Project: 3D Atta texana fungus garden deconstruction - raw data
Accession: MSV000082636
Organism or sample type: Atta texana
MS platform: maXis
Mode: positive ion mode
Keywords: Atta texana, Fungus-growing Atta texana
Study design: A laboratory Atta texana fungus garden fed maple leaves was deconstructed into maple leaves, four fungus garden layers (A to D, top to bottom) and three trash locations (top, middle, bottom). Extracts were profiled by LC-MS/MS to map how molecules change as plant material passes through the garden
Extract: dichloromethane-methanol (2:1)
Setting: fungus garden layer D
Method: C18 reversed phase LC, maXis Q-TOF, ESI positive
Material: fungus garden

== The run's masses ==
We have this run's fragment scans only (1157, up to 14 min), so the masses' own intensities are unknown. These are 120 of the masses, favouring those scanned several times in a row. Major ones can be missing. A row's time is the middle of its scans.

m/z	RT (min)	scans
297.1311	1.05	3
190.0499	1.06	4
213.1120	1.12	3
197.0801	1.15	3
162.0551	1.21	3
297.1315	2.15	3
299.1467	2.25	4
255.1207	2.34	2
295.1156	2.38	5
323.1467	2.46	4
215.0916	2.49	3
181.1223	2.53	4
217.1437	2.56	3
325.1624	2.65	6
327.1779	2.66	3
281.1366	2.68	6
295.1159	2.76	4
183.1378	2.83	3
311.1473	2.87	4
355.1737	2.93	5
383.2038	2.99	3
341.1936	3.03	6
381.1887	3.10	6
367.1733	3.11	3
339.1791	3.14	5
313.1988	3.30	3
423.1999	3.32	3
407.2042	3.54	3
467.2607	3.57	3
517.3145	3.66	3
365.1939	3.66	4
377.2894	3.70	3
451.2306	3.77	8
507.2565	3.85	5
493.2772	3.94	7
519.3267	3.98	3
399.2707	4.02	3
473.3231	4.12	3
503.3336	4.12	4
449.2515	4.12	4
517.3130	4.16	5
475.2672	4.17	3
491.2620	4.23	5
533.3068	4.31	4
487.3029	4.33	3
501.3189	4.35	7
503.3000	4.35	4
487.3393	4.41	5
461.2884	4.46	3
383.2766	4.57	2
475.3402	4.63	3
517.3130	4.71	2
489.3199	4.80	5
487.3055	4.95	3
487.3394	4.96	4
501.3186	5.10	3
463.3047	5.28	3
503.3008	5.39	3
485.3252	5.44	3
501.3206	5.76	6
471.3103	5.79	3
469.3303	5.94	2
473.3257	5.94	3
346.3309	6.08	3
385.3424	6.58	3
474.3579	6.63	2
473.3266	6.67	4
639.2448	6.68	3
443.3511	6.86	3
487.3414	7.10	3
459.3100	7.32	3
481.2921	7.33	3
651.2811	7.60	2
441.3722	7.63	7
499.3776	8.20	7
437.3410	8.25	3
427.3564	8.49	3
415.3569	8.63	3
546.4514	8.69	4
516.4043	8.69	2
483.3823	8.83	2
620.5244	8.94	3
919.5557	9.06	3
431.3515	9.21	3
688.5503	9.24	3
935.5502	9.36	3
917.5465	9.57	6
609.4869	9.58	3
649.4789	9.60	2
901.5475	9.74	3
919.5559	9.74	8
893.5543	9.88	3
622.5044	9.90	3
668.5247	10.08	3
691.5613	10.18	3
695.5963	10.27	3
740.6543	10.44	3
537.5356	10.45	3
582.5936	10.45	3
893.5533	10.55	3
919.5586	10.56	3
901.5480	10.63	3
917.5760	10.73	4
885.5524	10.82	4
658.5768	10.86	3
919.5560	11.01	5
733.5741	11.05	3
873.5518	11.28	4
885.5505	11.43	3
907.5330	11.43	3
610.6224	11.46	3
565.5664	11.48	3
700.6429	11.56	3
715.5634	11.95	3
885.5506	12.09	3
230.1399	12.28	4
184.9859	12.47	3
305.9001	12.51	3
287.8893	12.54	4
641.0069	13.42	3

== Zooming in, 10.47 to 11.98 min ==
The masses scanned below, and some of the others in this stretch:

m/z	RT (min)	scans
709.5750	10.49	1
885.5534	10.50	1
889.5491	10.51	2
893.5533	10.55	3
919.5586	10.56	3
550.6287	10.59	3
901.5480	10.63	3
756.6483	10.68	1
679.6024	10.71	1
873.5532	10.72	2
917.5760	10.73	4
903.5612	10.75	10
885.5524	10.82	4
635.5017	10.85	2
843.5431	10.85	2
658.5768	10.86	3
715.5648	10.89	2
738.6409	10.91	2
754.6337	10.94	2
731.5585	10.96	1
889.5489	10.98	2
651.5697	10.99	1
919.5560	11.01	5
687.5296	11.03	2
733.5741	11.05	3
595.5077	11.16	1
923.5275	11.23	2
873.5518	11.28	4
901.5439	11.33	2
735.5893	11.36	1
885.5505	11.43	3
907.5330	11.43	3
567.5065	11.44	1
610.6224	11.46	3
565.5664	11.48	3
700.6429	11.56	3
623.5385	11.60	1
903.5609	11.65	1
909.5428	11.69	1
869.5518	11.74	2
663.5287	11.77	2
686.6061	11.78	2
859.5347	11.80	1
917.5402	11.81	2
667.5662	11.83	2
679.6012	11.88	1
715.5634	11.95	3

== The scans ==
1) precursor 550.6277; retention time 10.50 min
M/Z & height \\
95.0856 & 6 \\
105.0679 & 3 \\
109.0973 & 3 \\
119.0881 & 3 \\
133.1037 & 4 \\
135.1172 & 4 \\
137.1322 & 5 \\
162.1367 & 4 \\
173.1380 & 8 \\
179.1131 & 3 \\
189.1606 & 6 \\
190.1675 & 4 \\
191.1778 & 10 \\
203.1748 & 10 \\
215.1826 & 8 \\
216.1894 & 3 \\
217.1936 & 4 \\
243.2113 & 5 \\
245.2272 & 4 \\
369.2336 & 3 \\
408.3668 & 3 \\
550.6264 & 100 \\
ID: Tentative composition C38H80N+.

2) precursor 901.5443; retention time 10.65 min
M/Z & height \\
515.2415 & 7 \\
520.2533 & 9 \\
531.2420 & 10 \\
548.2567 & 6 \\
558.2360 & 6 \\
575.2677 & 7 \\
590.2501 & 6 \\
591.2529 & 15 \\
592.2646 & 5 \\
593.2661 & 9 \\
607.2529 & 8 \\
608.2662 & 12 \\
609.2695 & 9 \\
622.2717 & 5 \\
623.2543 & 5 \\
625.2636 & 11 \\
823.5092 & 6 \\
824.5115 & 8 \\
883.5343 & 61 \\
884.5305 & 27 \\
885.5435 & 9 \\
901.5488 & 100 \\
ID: Tentative composition C55H73N4O7+. A better scan would help confirm this. (p = 0.73).
Annotated peaks: 901.5488: precursor; 883.5343: C55H71N4O6+ (H2O lost); 625.2636: C35H37N4O7+; 609.2695: C35H37N4O6+; 608.2662: C37H38NO7+; 607.2529: C35H35N4O6+; 593.2661: C36H37N2O6+; 590.2501: C37H36NO6+; 575.2677: C35H35N4O4+; 548.2567: C34H34N3O4+; 531.2420: C35H33NO4+•

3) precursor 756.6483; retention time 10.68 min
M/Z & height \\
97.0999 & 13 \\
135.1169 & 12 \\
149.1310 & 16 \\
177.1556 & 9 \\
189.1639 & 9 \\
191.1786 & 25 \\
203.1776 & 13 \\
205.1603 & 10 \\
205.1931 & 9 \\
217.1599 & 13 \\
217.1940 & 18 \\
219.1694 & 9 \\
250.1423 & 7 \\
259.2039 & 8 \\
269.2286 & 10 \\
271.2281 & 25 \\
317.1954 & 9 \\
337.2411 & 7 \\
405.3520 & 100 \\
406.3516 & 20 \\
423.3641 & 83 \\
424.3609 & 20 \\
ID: Ion formula C48H86NO5+; adduct and structure open. (p = 0.90).
Annotated peaks: 406.3516: C22H48NO5+; 405.3520: C30H45+; 271.2281: C19H29N+•; 250.1423: C14H20NO3+; 217.1940: C16H25+; 191.1786: C14H23+; 189.1639: C14H21+

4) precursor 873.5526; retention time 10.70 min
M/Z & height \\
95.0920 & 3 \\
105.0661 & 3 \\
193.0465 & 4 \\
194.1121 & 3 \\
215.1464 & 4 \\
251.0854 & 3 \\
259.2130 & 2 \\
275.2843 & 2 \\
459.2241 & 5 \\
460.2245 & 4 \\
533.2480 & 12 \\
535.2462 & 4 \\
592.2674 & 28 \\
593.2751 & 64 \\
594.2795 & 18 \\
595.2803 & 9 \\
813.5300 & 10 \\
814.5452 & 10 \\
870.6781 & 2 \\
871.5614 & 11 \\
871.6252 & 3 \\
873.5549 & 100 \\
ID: Likely siloxane background ion. A better scan would help confirm this. (p = 0.93)

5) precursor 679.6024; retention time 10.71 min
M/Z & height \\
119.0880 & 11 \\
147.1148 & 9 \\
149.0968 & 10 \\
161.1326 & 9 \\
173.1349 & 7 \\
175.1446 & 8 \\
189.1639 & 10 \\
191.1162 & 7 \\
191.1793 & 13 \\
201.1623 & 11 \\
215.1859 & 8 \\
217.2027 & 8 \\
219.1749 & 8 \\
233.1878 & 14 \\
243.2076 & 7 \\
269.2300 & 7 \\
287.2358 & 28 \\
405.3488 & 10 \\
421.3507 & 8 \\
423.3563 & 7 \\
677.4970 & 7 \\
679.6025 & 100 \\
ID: Tentative composition C46H79O3+.

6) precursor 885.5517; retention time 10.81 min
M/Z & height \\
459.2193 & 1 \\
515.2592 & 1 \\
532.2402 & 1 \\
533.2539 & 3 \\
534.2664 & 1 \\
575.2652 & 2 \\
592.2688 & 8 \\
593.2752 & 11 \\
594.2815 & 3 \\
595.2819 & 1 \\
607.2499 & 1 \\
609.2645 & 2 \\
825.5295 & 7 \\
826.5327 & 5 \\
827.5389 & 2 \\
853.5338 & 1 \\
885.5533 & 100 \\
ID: Ion C55H73N4O6+, likely [M+H]+ of C55H72N4O6; structure open. (p = 0.75). Class: Tetrapyrroles and derivatives. A better scan would help confirm this.
Annotated peaks: 885.5533: precursor; 825.5295: C53H69N4O4+ (C2H4O2 lost); 593.2752: C35H37N4O5+; 592.2688: C37H38NO6+; 575.2652: C35H35N4O4+; 533.2539: C33H33N4O3+; 515.2592: C36H35O3+
Ranked candidates for C55H72N4O6 [M+H]+: Pheophytin-b, C=Cc1c(C)c2cc3nc(c4c5[nH]c(cc6nc(cc1[nH]2)C(C=O)=C6CC)c(C)c5C(=O)C4C(=O)OC)C(CCC(=O)OCC=C(C)CCCC(C)CCCC(C)CCCC(C)C)C3C 0.16; C=CC1=C(C)c2cc3[nH]c(c4c5nc(cc6[nH]c(cc1n2)c(C=O)c6CC)C(C)=C5C(=O)C4C(=O)OC)C(CCC(=O)OCC=C(C)CCCC(C)CCCC(C)CCCC(C)C)C3C 0.08; CCC1=C(C)c2cc3[nH]c(cc4nc(c5c6[nH]c(cc1n2)c(C)c6C(O)=C5C(=O)OC)C(CCC(=O)OCC=C(C)CCCC(C)CCCC(C)CCCC(C)C)=C4C)c(C)c3C(C)=O 0.03; CCC1=C(C)c2cc3[nH]c(cc4nc(c5c6[nH]c(cc1n2)c(C)c6C(=O)C=5C(=O)OC)C(CCC(=O)OCC=C(C)CCCC(C)CCCC(C)CCCC(C)C)=C4C)c(C)c3=C(C)O 0.03; C=CC1=C(CO)c2cc3[nH]c(cc4nc(c5c6[nH]c(cc1n2)c(C)c6C(O)=C5C(=O)OC)C(CCC(=O)OCC=C(C)CCCC(C)CCCC(C)CCCC(C)C)C4C)c(C)c3C=C 0.03; something else 0.67

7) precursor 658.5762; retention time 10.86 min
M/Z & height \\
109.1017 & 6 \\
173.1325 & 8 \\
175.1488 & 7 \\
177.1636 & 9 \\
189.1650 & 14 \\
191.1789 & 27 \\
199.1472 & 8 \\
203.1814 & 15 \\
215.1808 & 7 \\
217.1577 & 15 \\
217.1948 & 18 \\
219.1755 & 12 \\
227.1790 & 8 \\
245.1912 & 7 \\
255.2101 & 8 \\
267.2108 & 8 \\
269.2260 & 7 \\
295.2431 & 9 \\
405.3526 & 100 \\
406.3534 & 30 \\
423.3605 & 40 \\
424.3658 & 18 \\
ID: Ion formula C42H76NO4+; adduct and structure open. Some main peaks are unassigned, so the spectrum may be mixed.

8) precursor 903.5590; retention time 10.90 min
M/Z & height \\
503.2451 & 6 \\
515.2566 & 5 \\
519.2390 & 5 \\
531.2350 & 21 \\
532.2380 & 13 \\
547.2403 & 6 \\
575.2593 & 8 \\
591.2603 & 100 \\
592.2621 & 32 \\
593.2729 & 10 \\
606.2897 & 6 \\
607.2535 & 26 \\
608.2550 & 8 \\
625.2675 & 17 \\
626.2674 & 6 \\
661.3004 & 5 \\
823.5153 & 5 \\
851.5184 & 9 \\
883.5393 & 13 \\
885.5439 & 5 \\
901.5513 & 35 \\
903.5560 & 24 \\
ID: Tentative composition C55H75N4O7+. A better scan would help confirm this. (p = 0.76).
Annotated peaks: 823.5153: C53H67N4O4+; 661.3004: C39H41N4O6+; 625.2675: C35H37N4O7+; 607.2535: C35H35N4O6+; 593.2729: C35H37N4O5+; 591.2603: C35H35N4O5+; 532.2380: C34H32N2O4+•; 531.2350: C32H35O7+; 515.2566: C36H35O3+

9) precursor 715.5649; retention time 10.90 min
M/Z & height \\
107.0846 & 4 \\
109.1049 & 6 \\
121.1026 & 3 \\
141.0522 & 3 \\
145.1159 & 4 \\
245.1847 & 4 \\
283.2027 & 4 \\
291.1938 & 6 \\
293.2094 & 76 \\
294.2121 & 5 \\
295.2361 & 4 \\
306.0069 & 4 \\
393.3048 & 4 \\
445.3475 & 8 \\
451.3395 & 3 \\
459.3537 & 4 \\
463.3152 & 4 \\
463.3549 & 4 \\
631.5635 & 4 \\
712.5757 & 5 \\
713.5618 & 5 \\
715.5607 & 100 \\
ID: Tentative composition C46H76NaO4+. A better scan would help confirm this. (p = 0.72).
Annotated peaks: 715.5607: precursor; 445.3475: C32H45O+; 283.2027: C18H28NaO+; 141.0522: C5H10NaO3+; 107.0846: C8H11+

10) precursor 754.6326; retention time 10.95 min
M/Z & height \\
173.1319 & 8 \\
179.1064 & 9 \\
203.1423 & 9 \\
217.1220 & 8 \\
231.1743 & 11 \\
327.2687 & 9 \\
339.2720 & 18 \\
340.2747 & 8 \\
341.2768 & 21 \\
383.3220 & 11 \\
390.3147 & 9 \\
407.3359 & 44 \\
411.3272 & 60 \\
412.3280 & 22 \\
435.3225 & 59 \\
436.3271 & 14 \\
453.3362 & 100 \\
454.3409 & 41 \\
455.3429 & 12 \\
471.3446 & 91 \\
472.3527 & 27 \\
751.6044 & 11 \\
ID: Ion C48H84NO5+, likely [M+NH4]+ of C48H80O5; structure open. (p = 0.78).
Annotated peaks: 472.3527: C30H48O4+•; 471.3446: C30H47O4+; 453.3362: C30H45O3+; 411.3272: C28H43O2+; 390.3147: C28H40N+; 327.2687: C23H35O+; 231.1743: C16H23O+; 217.1220: C14H17O2+; 203.1423: C14H19O+; 179.1064: C11H15O2+; 173.1319: C13H17+
Ranked candidates for C48H80O5 [M+NH4]+: CCCCCCCCCCCCCCCCCC(=O)OC1CCC2(C)C(CCC3(C)C2C(=O)C=C2C4CC(C)(C(=O)O)CCC4(C)CCC23C)C1(C)C 0.23; something else 0.77

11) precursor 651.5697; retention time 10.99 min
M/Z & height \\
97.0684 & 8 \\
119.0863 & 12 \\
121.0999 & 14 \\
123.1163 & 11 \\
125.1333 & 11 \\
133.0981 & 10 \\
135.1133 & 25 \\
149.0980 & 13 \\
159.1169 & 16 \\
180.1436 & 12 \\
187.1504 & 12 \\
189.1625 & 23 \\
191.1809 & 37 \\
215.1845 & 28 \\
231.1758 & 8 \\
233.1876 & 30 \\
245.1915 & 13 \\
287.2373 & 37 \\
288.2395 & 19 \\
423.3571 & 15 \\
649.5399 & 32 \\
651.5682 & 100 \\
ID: Tentative composition C44H75O3+.

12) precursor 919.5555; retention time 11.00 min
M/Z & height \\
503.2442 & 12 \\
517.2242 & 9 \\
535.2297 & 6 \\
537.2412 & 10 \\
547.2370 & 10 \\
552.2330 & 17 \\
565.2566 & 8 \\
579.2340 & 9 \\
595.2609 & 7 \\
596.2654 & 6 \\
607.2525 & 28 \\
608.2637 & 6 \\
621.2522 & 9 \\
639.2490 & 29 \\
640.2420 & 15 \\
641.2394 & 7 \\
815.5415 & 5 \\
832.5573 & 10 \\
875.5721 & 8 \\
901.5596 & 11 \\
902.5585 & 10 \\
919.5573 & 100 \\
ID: Tentative composition C55H75N4O8+. (p = 0.52).
Annotated peaks: 919.5573: precursor; 902.5585: C55H74N4O7+•; 832.5573: C53H74N3O5+ (C2HNO3 lost); 608.2637: C37H38NO7+; 607.2525: C35H35N4O6+; 596.2654: C36H38NO7+; 579.2340: C34H33N3O6+•; 552.2330: C29H34N3O8+; 547.2370: C35H33NO5+•; 535.2297: C31H35O8+

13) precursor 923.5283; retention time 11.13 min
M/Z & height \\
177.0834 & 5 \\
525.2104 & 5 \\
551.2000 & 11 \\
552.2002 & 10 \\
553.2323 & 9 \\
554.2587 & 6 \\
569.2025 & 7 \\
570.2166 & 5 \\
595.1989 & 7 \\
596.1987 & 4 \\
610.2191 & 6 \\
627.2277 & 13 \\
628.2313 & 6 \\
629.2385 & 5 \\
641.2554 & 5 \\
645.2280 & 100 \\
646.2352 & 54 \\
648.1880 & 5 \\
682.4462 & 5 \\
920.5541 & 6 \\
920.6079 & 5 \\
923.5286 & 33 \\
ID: Tentative composition C55H72N4NaO7+. A better scan would help confirm this.

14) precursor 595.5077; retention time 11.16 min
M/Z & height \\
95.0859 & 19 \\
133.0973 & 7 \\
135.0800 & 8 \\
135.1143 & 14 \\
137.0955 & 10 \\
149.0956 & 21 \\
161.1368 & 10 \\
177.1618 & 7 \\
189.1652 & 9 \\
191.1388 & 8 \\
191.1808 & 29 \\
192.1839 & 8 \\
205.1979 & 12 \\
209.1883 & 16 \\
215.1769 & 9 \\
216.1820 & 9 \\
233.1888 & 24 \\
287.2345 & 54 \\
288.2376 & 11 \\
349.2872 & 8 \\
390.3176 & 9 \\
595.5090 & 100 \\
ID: Tentative composition C40H67O3+.

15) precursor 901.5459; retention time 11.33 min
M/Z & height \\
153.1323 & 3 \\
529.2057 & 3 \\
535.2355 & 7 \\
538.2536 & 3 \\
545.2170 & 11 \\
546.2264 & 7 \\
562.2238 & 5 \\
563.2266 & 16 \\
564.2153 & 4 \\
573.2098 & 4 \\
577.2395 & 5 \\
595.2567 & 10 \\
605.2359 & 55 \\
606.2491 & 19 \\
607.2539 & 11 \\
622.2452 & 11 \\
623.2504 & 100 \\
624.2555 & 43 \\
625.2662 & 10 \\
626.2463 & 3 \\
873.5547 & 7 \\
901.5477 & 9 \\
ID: Tentatively C=CC1=C(C)C2=NC1=CC1=NC(=C(CC)C1=CO)C=c1[nH]c3c(c1C)C(=O)C(O)(C(=O)OC)C=3C1=NC(=C2)C(C)C1CCC(=O)OCC=C(C)CCCC(C)CCCC(C)CCCC(C)C or a related isomer (C55H72N4O7, [M+H]+). (p = 0.57).
Annotated peaks: 901.5477: precursor; 873.5547: C54H73N4O6+ (CO lost); 625.2662: C35H37N4O7+; 623.2504: C35H35N4O7+; 607.2539: C35H35N4O6+; 606.2491: C37H36NO7+; 605.2359: C35H33N4O6+; 595.2567: C34H35N4O6+; 573.2098: C34H29N4O5+; 563.2266: C33H31N4O5+; 562.2238: C35H32NO6+; 546.2264: C35H32NO5+; 545.2170: C33H29N4O4+; 535.2355: C32H31N4O4+

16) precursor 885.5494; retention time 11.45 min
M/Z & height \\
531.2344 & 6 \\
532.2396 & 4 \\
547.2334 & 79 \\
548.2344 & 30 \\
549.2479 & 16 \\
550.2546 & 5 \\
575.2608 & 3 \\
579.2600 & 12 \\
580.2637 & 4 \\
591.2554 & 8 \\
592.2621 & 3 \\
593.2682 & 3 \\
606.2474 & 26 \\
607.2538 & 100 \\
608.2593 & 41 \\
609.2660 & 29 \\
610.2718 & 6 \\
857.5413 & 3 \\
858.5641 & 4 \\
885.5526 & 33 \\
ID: Ion C55H73N4O6+, likely [M+H]+ of C55H72N4O6; structure open. (p = 0.89).
Annotated peaks: 885.5526: precursor; 607.2538: C35H35N4O6+; 606.2474: C35H34N4O6+•; 579.2600: C34H35N4O5+; 549.2479: C33H33N4O4+; 547.2334: C33H31N4O4+

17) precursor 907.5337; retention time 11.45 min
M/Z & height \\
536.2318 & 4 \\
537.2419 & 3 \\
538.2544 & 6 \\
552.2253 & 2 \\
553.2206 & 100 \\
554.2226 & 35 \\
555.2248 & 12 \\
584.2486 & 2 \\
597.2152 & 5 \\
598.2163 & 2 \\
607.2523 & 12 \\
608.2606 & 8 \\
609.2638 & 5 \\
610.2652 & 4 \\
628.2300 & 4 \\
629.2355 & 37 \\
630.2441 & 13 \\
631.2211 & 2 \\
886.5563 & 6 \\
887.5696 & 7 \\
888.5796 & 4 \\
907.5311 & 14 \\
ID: Comes out with scan 16, and the two masses fit one molecule, C55H72N4O6, as [M+H]+ there and [M+Na]+ here. So this ion is probably C55H72N4NaO6+.
Annotated peaks: 907.5311: precursor; 629.2355: C35H34N4NaO6+; 538.2544: C32H37NNaO5+
Ranked candidates for C55H72N4O6 [M+Na]+: Pheophytin-b, C=Cc1c(C)c2cc3nc(c4c5[nH]c(cc6nc(cc1[nH]2)C(C=O)=C6CC)c(C)c5C(=O)C4C(=O)OC)C(CCC(=O)OCC=C(C)CCCC(C)CCCC(C)CCCC(C)C)C3C 0.23; C=CC1=C(C)C2=NC1=CC1=NC(=CC3=NC4=C(C5=NC(=C2)C(C)C5CC(O)C(=O)OCC=C(C)CCCC(C)CCCC(C)CCCC(C)C)C(C(=O)OC)C(=O)C4=C3C)C(CC)=C1C 0.04; something else 0.73

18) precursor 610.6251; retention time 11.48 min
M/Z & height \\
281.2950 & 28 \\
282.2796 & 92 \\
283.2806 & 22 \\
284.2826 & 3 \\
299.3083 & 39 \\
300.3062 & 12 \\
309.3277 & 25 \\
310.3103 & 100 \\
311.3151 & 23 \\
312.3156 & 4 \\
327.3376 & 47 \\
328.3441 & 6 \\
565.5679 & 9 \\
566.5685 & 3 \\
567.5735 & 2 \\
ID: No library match. Ranked ion formulas (unconfirmed): C38H80N3O2+ 0.10.

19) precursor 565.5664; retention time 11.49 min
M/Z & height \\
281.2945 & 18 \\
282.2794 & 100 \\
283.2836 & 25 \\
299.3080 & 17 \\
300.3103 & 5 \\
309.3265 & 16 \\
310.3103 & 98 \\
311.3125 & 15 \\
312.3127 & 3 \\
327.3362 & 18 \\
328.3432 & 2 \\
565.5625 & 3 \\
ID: Likely N-[2-(hexadecanoylamino)ethyl]octadecanamide, CCCCCCCCCCCCCCCCCC(=O)NCCNC(=O)CCCCCCCCCCCCCCC or a close isomer (C36H72N2O2, [M+H]+). (p = 0.73).
Annotated peaks: 565.5625: precursor; 327.3362: C20H43N2O+; 310.3103: C20H40NO+; 309.3265: C20H41N2+; 282.2794: C18H36NO+; 281.2945: C18H37N2+

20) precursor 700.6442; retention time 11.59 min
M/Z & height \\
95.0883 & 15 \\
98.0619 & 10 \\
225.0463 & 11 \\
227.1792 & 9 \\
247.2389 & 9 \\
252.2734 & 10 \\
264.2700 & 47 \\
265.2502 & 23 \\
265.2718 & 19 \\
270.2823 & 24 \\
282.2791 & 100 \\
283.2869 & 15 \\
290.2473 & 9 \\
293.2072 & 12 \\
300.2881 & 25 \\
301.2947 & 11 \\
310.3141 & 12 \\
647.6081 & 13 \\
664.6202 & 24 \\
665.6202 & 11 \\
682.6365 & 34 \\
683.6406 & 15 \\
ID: Ion formula C42H86NO6+; adduct and structure open. A better scan would help confirm this. (p = 0.96).
Annotated peaks: 682.6365: C42H84NO5+ (H2O lost); 664.6202: C42H82NO4+ (2 H2O lost); 300.2881: C18H38NO2+; 290.2473: C19H32NO+; 282.2791: C18H36NO+; 227.1792: C17H23+

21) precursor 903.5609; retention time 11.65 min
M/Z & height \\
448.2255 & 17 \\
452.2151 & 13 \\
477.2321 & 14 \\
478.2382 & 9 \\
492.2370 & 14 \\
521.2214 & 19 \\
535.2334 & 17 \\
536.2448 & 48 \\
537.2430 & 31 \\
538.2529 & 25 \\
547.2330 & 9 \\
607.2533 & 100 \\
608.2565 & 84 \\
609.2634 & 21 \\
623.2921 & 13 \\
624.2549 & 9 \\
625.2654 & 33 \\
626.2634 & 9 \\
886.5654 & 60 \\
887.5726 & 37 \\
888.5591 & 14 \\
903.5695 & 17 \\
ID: Likely siloxane background ion. A better scan would help confirm this. (p = 0.93)

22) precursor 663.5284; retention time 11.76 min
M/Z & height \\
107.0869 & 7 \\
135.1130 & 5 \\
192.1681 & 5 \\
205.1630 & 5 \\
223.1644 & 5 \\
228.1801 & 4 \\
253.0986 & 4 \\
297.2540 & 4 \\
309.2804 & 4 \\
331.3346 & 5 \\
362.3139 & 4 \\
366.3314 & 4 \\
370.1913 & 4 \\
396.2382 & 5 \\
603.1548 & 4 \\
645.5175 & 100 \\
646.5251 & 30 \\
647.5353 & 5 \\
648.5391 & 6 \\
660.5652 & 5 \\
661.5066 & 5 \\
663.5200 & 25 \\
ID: Likely inorganic or metal-containing ion. (p = 0.80)

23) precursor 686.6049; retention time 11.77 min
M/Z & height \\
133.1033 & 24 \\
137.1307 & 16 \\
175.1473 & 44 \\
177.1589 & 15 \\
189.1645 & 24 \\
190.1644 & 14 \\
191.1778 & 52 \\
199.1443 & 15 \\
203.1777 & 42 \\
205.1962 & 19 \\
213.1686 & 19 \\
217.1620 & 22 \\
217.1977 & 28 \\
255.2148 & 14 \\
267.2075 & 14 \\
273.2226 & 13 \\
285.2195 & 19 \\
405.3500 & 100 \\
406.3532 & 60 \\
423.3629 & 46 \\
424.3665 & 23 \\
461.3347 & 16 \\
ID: Tentative composition C44H80NO4+. A better scan would help confirm this. Some main peaks are unassigned, so the spectrum may be mixed.

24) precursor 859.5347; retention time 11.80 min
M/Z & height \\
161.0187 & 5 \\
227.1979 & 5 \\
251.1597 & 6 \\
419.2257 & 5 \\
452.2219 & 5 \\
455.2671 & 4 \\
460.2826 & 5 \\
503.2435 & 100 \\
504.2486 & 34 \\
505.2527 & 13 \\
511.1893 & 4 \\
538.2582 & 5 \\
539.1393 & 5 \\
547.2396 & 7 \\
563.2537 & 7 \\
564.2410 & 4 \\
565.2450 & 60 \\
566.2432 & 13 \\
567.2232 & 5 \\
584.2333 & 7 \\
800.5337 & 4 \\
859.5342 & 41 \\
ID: Ion C53H71N4O6+, likely [M+H]+ of C53H70N4O6; structure open. (p = 0.75).
Annotated peaks: 859.5342: precursor; 800.5337: C52H70N3O4+ (CHNO2 lost); 567.2232: C32H31N4O6+; 566.2432: C34H34N2O6+•; 565.2450: C33H33N4O5+; 563.2537: C35H35N2O5+; 538.2582: C34H36NO5+; 452.2219: C30H30NO3+; 251.1597: C10H23N2O5+; 161.0187: C4H5N2O5+

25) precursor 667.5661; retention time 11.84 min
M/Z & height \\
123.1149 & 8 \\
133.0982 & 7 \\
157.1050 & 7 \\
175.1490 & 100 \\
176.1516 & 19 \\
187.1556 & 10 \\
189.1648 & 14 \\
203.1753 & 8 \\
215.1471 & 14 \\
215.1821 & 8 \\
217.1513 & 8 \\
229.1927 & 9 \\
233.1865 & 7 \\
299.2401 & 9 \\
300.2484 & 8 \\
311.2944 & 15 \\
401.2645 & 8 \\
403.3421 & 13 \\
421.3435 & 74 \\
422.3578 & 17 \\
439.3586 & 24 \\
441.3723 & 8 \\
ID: Ion formula C44H75O4+; adduct and structure open. A better scan would help confirm this.

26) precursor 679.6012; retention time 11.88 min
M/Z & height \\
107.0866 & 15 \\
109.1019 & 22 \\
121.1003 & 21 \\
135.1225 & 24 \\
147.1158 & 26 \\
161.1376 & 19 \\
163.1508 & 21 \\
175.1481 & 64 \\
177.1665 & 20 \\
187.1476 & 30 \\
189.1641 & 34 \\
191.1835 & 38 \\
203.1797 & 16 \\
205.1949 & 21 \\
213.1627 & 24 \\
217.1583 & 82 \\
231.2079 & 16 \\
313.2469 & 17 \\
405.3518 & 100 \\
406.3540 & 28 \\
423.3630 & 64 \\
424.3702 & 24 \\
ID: Tentative composition C46H79O3+. (p = 0.81).
Annotated peaks: 424.3702: C30H48O+•; 423.3630: C30H47O+; 405.3518: C30H45+; 217.1583: C15H21O+; 213.1627: C16H21+; 205.1949: C15H25+; 203.1797: C15H23+; 189.1641: C14H21+; 187.1476: C14H19+; 175.1481: C13H19+; 109.1019: C8H13+
Ranked candidates for C46H78O3 [M+H]+: CCCCCCCCCCCCCCCC(=O)OC1CCC2(C)C3C4OC4C4(C)C(=CCC5(C)CCC(C)(C)CC54)C3(C)CCC2C1(C)C 0.29; something else 0.71

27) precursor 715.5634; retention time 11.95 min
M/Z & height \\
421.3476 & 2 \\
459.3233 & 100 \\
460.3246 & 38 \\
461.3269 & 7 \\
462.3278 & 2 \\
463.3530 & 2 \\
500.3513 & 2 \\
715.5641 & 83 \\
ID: Tentative composition C46H76NaO4+. Another ion of the same compound would help confirm this. (p = 0.73).
Annotated peaks: 715.5641: precursor; 459.3233: C30H44NaO2+

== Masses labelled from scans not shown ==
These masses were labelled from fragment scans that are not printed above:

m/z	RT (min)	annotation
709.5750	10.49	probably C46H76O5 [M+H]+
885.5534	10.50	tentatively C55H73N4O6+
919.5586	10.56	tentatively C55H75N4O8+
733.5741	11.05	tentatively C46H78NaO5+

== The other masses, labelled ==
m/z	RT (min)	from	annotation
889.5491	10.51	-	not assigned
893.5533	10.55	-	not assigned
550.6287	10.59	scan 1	tentatively C38H80N+
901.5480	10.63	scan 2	tentatively C55H73N4O7+
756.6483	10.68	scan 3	C48H86NO5+
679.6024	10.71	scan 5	tentatively C46H79O3+
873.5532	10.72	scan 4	probably a siloxane background ion
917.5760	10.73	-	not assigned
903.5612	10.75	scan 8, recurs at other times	tentatively C55H75N4O7+ (perhaps background, or a peak's tail)
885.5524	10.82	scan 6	probably C55H72N4O6 [M+H]+
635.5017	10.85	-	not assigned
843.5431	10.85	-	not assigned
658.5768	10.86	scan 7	probably C42H76NO4+ (the spectrum may be mixed)
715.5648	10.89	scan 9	tentatively C46H76NaO4+
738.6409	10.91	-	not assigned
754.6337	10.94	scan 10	probably C48H80O5 [M+NH4]+
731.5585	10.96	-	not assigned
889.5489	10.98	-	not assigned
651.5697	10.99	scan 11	tentatively C44H75O3+
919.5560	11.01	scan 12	tentatively C55H75N4O8+
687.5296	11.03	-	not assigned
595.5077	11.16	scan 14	tentatively C40H67O3+
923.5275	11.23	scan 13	tentatively C55H72N4NaO7+
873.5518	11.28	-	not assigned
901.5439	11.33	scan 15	tentatively C=CC1=C(C)C2=NC1=CC1=NC(=C(CC)C1=CO)C=c1[nH]c3c(c1C)C(=O)C(O)(C(=O)OC)C=3C1=NC(=C2)C(C)C1CCC(=O)OCC=C(C)CCCC(C)CCCC(C)CCCC(C)C or an isomer, C55H72N4O7 [M+H]+
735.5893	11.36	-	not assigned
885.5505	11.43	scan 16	probably C55H72N4O6 [M+H]+
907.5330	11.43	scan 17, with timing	probably [M+Na]+ of the molecule that gives 885.5505 (C55H72N4O6)
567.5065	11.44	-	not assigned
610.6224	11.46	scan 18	not assigned
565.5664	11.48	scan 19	likely N-[2-(hexadecanoylamino)ethyl]octadecanamide or an isomer, C36H72N2O2 [M+H]+, usually a lab contaminant
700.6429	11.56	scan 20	probably C42H86NO6+
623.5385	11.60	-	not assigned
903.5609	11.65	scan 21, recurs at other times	probably a siloxane background ion (perhaps background, or a peak's tail)
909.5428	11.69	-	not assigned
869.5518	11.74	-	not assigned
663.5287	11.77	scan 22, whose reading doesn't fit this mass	not assigned
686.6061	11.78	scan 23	tentatively C44H80NO4+ (the spectrum may be mixed)
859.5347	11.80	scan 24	probably C53H70N4O6 [M+H]+
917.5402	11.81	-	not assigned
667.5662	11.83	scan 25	probably C44H75O4+
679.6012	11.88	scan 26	tentatively C46H79O3+
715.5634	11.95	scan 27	tentatively C46H76NaO4+

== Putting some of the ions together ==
- At 11.43 min, 2 masses probably come from one molecule, C55H72N4O6: 885.5505 [M+H]+ and 907.5330 [M+Na]+.